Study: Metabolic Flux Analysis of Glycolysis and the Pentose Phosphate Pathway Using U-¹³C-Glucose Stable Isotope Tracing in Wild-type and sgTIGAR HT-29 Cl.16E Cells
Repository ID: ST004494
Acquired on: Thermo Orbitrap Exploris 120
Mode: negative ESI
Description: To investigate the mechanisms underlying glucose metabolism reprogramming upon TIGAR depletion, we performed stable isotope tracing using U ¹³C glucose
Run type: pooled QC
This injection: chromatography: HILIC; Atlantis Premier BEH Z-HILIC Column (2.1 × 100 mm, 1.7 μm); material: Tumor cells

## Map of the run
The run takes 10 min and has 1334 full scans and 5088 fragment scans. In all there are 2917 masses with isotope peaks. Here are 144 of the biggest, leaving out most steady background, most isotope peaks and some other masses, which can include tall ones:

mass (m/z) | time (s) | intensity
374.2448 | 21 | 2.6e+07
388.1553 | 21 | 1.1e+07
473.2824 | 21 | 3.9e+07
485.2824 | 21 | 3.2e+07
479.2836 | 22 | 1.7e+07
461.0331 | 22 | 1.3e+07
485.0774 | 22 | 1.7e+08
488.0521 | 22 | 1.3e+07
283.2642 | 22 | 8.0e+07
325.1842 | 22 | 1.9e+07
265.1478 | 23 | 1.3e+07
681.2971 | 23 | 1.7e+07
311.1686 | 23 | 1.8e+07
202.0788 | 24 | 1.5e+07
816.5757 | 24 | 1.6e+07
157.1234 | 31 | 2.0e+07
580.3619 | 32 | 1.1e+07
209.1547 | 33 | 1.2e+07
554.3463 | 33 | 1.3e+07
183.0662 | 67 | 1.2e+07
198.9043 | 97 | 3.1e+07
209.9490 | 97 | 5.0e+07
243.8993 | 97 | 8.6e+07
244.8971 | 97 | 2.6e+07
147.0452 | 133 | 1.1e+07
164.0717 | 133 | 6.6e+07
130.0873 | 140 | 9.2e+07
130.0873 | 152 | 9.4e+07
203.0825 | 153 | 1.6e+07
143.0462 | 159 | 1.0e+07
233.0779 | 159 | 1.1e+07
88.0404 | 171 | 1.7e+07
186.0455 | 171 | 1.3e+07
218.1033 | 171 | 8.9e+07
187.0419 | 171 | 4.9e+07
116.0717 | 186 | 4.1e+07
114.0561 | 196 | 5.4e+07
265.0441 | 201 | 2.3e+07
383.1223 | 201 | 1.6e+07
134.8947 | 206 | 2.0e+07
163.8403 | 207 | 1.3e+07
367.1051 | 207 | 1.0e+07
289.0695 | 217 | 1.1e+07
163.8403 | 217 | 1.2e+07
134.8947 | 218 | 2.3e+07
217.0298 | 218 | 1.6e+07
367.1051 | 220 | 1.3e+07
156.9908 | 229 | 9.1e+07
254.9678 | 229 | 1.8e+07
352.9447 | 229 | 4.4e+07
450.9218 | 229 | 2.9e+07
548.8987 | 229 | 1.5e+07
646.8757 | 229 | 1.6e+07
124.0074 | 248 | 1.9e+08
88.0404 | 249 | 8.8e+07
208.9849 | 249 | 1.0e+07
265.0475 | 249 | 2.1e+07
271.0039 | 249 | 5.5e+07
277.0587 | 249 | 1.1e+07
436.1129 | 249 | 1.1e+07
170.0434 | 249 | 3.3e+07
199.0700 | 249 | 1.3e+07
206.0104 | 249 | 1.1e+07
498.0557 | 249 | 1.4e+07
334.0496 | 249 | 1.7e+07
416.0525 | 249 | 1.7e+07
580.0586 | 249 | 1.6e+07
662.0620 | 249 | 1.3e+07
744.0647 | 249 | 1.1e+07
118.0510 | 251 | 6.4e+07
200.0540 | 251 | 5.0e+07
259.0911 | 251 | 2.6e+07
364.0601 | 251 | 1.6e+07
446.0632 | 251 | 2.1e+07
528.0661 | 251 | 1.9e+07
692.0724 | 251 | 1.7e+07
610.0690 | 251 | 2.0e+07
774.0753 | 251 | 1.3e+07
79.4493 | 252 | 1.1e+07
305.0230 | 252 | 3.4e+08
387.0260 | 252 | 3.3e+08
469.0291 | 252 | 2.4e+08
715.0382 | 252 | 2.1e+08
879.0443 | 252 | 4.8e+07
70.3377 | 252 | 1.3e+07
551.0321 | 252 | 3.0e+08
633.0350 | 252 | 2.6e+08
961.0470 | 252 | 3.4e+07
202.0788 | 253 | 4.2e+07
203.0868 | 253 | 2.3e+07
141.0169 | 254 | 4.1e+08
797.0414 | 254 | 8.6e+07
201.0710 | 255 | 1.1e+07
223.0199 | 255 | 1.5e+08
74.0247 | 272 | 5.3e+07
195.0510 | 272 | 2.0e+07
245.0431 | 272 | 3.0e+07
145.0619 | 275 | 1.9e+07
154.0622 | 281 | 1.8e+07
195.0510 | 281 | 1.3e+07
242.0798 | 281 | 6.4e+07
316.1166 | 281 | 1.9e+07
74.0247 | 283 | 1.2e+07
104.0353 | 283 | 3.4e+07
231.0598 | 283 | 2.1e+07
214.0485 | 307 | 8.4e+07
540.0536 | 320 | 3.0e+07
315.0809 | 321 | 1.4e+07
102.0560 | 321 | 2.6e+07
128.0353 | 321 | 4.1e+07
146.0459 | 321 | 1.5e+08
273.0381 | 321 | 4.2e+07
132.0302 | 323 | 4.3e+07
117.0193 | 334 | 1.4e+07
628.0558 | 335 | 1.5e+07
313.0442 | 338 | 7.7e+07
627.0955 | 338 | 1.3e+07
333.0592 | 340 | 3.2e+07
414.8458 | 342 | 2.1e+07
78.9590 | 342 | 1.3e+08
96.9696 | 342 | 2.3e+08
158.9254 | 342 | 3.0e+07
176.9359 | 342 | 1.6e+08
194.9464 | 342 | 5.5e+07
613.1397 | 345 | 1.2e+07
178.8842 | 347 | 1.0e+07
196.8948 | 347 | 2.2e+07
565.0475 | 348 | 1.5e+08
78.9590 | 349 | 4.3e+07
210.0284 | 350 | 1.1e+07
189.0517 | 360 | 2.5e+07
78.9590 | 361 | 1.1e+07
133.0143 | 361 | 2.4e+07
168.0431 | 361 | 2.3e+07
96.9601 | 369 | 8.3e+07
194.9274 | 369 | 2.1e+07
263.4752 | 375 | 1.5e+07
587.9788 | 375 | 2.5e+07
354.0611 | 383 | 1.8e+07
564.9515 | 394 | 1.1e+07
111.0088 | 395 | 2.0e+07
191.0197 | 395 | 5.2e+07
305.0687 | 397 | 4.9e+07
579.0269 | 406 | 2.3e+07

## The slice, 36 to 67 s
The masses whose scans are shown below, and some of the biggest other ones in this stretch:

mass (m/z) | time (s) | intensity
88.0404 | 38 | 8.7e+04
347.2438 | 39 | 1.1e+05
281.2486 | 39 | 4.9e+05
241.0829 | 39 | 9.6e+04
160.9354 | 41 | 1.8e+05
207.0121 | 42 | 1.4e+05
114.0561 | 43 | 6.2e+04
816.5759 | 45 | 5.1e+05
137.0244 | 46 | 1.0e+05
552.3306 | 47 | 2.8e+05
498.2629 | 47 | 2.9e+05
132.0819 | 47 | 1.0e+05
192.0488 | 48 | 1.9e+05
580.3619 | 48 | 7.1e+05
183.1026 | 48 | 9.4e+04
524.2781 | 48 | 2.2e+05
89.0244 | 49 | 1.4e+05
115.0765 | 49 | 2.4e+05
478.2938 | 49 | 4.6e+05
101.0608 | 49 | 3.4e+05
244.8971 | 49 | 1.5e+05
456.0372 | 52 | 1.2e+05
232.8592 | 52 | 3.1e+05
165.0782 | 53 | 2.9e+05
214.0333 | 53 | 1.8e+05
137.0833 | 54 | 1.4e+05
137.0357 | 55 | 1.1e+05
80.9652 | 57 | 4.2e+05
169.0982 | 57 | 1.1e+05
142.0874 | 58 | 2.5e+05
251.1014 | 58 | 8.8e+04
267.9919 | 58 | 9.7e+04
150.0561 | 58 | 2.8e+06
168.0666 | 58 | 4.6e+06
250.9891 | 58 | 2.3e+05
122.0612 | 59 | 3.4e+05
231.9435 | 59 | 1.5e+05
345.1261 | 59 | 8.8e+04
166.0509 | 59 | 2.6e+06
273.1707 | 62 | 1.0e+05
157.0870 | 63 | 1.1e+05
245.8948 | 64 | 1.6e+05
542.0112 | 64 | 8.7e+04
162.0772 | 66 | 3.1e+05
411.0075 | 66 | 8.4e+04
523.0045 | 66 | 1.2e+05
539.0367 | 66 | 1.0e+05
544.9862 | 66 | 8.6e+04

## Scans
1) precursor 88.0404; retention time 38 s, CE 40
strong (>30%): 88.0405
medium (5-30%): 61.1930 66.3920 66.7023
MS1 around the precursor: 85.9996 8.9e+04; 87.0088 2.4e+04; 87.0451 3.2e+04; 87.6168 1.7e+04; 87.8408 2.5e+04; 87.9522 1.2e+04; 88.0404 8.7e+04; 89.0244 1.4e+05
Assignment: Ion formula probably C3H6NO2-. A better scan would help confirm this.

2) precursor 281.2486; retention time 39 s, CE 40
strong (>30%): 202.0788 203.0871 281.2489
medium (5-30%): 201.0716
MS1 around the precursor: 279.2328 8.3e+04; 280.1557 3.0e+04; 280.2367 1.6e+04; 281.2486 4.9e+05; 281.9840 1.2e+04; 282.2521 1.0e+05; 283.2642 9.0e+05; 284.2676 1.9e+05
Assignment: Composition C18H33O2-; not identified further. Possibly formed in the source. Much of the strong signal is not assigned to this ion.

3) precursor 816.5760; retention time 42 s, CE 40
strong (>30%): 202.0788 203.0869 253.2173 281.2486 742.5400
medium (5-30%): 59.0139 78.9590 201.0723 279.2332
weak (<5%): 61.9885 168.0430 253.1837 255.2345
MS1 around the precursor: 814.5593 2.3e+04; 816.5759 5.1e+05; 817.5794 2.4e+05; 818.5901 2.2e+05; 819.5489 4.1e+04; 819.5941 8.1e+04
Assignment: The fragments point to phosphatidylcholine: PC 16:1_18:1, C42H80NO8P, [M+CH3COO]-.
Annotated peaks: 59.0139 C2H3O2-; 78.9590 O3P-; 168.0430 C4H11NO4P-; 253.2173 C16H29O2-; 279.2332 C18H31O2-; 281.2486 C18H33O2-; 742.5400 C41H77NO8P- loss of C3H6O2

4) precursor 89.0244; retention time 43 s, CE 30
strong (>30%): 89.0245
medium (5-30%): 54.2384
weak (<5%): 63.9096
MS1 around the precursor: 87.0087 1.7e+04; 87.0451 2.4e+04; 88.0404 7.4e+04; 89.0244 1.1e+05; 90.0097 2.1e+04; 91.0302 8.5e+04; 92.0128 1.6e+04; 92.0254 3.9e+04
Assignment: Ion formula probably C3H5O3-. Possibly formed in the source.

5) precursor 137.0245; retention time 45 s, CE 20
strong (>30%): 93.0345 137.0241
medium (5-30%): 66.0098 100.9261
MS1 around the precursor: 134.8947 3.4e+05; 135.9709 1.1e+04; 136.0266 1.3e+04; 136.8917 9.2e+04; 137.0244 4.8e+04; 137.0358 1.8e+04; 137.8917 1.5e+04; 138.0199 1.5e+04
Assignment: C7H5O3-; most likely C7H6O3 as [M-H]-. No structure assigned. Estimated probability 0.98.
Ranked candidates for C7H6O3 [M-H]-: 0.36 Salicylic acid, O=C(O)c1ccccc1O; 0.03 4-Hydroxybenzoic acid, O=C(O)c1ccc(O)cc1; 0.61 not listed
Annotated peaks: 93.0345 C6H5O- loss of CO2; 137.0241 precursor

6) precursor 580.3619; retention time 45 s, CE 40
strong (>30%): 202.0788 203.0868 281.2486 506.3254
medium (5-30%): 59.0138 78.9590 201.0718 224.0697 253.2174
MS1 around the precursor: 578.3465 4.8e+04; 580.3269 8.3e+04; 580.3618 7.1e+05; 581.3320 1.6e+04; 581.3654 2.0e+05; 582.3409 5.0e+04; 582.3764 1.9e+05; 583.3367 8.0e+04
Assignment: Composition C28H55NO9P-; not identified further. Estimated probability 0.99. Likely class: Glycerophospholipids.
Annotated peaks: 59.0138 C2H3O2-; 78.9590 O3P-; 224.0697 C7H15NO5P-; 253.2174 C16H29O2-; 281.2486 C18H33O2-; 506.3254 C25H49NO7P- loss of C3H6O2

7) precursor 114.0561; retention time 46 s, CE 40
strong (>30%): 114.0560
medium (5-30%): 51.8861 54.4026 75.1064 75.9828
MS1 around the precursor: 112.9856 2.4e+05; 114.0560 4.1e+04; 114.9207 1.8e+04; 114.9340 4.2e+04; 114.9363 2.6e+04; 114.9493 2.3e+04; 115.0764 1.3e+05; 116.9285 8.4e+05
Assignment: Ion formula probably C5H8NO2-. A better scan would help confirm this.

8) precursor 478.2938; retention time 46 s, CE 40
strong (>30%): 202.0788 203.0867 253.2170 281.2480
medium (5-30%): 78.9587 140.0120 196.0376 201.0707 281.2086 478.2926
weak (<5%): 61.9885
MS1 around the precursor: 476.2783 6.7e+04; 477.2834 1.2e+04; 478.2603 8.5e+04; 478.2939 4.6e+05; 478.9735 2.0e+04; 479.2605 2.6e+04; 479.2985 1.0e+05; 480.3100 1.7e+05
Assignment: Lipid: LPE 18:1 (C23H46NO7P, [M-H]-). Double-bond position and branching are not determined.
Annotated peaks: 78.9587 O3P-; 140.0120 C2H7NO4P-; 196.0376 C5H11NO5P-; 253.2170 C16H29O2-; 281.2480 C18H33O2-; 478.2926 precursor

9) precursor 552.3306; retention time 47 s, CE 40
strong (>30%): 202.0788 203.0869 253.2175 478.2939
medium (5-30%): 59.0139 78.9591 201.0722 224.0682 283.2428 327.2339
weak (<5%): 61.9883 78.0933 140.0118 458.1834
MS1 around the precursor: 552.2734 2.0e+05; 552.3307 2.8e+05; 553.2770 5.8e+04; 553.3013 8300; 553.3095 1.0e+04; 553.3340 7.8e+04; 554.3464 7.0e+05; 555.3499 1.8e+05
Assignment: Ion formula probably C26H51NO9P-. Estimated probability 0.78. Likely class: Glycerophospholipids.
Annotated peaks: 59.0139 C2H3O2-; 78.9591 O3P-; 140.0118 C2H7NO4P-; 253.2175 C16H29O2-; 283.2428 C21H31-; 478.2939 C23H45NO7P- loss of C3H6O2

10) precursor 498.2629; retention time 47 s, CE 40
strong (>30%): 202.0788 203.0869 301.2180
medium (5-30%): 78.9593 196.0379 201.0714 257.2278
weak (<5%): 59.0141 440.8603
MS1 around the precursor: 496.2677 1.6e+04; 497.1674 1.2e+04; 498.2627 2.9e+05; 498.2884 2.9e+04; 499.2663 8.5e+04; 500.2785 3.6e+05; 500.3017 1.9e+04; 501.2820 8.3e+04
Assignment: Level 3: LPE 20:5 | C25H42NO7P | [M-H]-. Double-bond position and branching are not determined.
Annotated peaks: 59.0141 C2H3O2-; 78.9593 O3P-; 196.0379 C5H11NO5P-; 257.2278 C19H29-; 301.2180 C20H29O2-

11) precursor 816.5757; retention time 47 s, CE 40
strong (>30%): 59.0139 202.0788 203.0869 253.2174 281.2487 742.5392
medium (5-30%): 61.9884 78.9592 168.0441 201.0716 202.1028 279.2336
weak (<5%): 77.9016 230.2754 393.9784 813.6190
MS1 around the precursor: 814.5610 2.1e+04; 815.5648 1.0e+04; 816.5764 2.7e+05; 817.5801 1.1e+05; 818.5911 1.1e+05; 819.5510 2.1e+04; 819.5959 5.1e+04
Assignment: Level 3: PC 16:1_18:1 | C42H80NO8P | [M+CH3COO]-. Double-bond positions are not determined.
Annotated peaks: 59.0139 C2H3O2-; 78.9592 O3P-; 168.0441 C4H11NO4P-; 253.2174 C16H29O2-; 279.2336 C18H31O2-; 281.2487 C18H33O2-; 742.5392 C41H77NO8P- loss of C3H6O2

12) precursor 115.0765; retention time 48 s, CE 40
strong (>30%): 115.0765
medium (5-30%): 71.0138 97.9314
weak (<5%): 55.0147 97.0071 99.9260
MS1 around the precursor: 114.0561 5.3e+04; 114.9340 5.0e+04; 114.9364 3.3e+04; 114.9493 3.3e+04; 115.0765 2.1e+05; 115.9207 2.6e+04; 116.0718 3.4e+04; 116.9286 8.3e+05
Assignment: C6H11O2-; most likely C6H12O2 as [M-H]-. No structure assigned.

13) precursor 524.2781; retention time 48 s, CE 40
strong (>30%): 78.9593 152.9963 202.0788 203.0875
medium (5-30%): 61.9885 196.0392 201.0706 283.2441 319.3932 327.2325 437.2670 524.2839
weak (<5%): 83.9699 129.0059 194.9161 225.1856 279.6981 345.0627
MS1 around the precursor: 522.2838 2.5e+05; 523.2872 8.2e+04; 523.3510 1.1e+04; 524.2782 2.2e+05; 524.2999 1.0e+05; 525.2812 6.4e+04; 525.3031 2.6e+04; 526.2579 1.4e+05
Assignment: lysophosphatidylethanolamine; LPE 22:6; C27H44NO7P; [M-H]-.
Annotated peaks: 78.9593 O3P-; 152.9963 C3H6O5P-; 225.1856 C14H25O2-; 283.2441 C21H31-; 327.2325 C22H31O2-; 524.2839 precursor

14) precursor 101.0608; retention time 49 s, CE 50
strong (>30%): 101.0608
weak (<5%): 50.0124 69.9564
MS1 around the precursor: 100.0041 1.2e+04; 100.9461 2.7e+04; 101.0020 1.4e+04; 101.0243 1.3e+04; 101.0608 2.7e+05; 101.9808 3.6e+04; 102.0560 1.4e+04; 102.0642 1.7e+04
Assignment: Composition C5H9O2-; not identified further. A better scan would help confirm this.

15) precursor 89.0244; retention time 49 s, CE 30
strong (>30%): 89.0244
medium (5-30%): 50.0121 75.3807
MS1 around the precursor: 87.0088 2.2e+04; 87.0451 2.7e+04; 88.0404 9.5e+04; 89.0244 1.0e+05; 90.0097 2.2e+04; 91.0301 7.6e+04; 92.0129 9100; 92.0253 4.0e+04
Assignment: Composition C3H5O3-; not identified further. A better scan would help confirm this.

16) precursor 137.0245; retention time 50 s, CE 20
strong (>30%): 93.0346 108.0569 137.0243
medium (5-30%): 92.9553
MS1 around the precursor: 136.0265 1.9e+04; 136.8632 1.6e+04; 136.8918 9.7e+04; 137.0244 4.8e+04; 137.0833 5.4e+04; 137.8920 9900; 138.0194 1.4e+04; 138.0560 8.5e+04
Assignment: C7H5O3-; most likely C7H6O3 as [M-H]-. No structure assigned. Estimated probability 0.94.
Ranked candidates for C7H6O3 [M-H]-: 0.36 Salicylic acid, O=C(O)c1ccccc1O; 0.03 4-Hydroxybenzoic acid, O=C(O)c1ccc(O)cc1; 0.61 not listed
Annotated peaks: 93.0346 C6H5O- loss of CO2; 137.0243 precursor

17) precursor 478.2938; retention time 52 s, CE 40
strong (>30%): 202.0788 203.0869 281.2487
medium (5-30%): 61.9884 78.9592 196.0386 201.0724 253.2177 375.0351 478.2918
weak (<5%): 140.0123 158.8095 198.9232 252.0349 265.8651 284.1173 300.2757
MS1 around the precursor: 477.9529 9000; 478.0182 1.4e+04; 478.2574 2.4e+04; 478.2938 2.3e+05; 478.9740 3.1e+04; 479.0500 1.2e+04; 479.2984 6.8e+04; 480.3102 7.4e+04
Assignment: Lipid: LPE 18:1 (C23H46NO7P, [M-H]-). The chain is known only by its carbons and double bonds.
Annotated peaks: 78.9592 O3P-; 140.0123 C2H7NO4P-; 196.0386 C5H11NO5P-; 253.2177 C16H29O2-; 281.2487 C18H33O2-; 478.2918 precursor

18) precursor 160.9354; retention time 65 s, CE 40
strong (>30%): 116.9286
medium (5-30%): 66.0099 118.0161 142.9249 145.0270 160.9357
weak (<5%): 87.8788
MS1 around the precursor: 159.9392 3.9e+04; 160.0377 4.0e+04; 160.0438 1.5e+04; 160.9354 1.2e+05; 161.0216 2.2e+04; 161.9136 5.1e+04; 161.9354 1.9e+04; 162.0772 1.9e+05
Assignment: Likely inorganic or metal-containing ion. Estimated probability 0.80.

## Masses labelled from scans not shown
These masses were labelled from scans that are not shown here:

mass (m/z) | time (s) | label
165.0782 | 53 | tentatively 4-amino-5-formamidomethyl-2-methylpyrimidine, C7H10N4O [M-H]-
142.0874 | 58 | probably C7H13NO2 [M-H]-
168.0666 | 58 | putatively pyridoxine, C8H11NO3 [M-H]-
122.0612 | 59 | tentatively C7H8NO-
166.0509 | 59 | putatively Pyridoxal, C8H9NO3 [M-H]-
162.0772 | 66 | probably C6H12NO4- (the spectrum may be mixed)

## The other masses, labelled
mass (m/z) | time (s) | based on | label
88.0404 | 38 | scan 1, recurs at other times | tentatively C3H6NO2- (perhaps background, or a peak's tail)
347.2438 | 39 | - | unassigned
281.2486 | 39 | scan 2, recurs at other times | probably C18H33O2- (the spectrum may be mixed) (perhaps background, or a peak's tail)
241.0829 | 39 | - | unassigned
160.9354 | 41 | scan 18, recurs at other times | probably an inorganic or metal-containing ion (perhaps background, or a peak's tail)
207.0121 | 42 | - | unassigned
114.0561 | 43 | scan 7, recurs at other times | tentatively C5H8NO2- (perhaps background, or a peak's tail)
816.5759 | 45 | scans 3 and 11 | PC 16:1_18:1, C42H80NO8P [M+CH3COO]-
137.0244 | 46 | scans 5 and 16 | probably C7H6O3 [M-H]-
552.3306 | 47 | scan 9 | tentatively C26H51NO9P-
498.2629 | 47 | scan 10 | LPE 20:5, C25H42NO7P [M-H]-
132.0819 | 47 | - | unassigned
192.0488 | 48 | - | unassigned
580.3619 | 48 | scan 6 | C28H55NO9P-
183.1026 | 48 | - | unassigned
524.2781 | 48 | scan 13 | LPE 22:6, C27H44NO7P [M-H]-
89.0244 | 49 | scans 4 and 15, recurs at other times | tentatively C3H5O3- (perhaps background, or a peak's tail)
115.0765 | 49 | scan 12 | probably C6H12O2 [M-H]-
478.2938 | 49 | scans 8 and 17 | LPE 18:1, C23H46NO7P [M-H]-
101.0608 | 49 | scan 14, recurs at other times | probably C5H9O2- (perhaps background, or a peak's tail)
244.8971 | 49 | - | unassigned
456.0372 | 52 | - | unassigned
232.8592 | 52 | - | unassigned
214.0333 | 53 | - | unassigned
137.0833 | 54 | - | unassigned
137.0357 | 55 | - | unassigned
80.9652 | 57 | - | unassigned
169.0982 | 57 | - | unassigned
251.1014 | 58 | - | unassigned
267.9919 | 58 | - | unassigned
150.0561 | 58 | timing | probably [M-H-H2O]- of the molecule that gives 168.0666 (putatively pyridoxine)
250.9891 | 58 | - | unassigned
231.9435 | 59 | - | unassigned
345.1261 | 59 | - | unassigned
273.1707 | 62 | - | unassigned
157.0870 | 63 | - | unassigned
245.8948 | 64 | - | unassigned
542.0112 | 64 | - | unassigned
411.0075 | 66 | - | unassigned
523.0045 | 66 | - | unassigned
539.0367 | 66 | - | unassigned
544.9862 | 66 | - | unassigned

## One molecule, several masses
- At 58 s, 2 masses probably come from one molecule, putatively pyridoxine (C8H11NO3): 168.0666 [M-H]- and 150.0561 [M-H-H2O]-.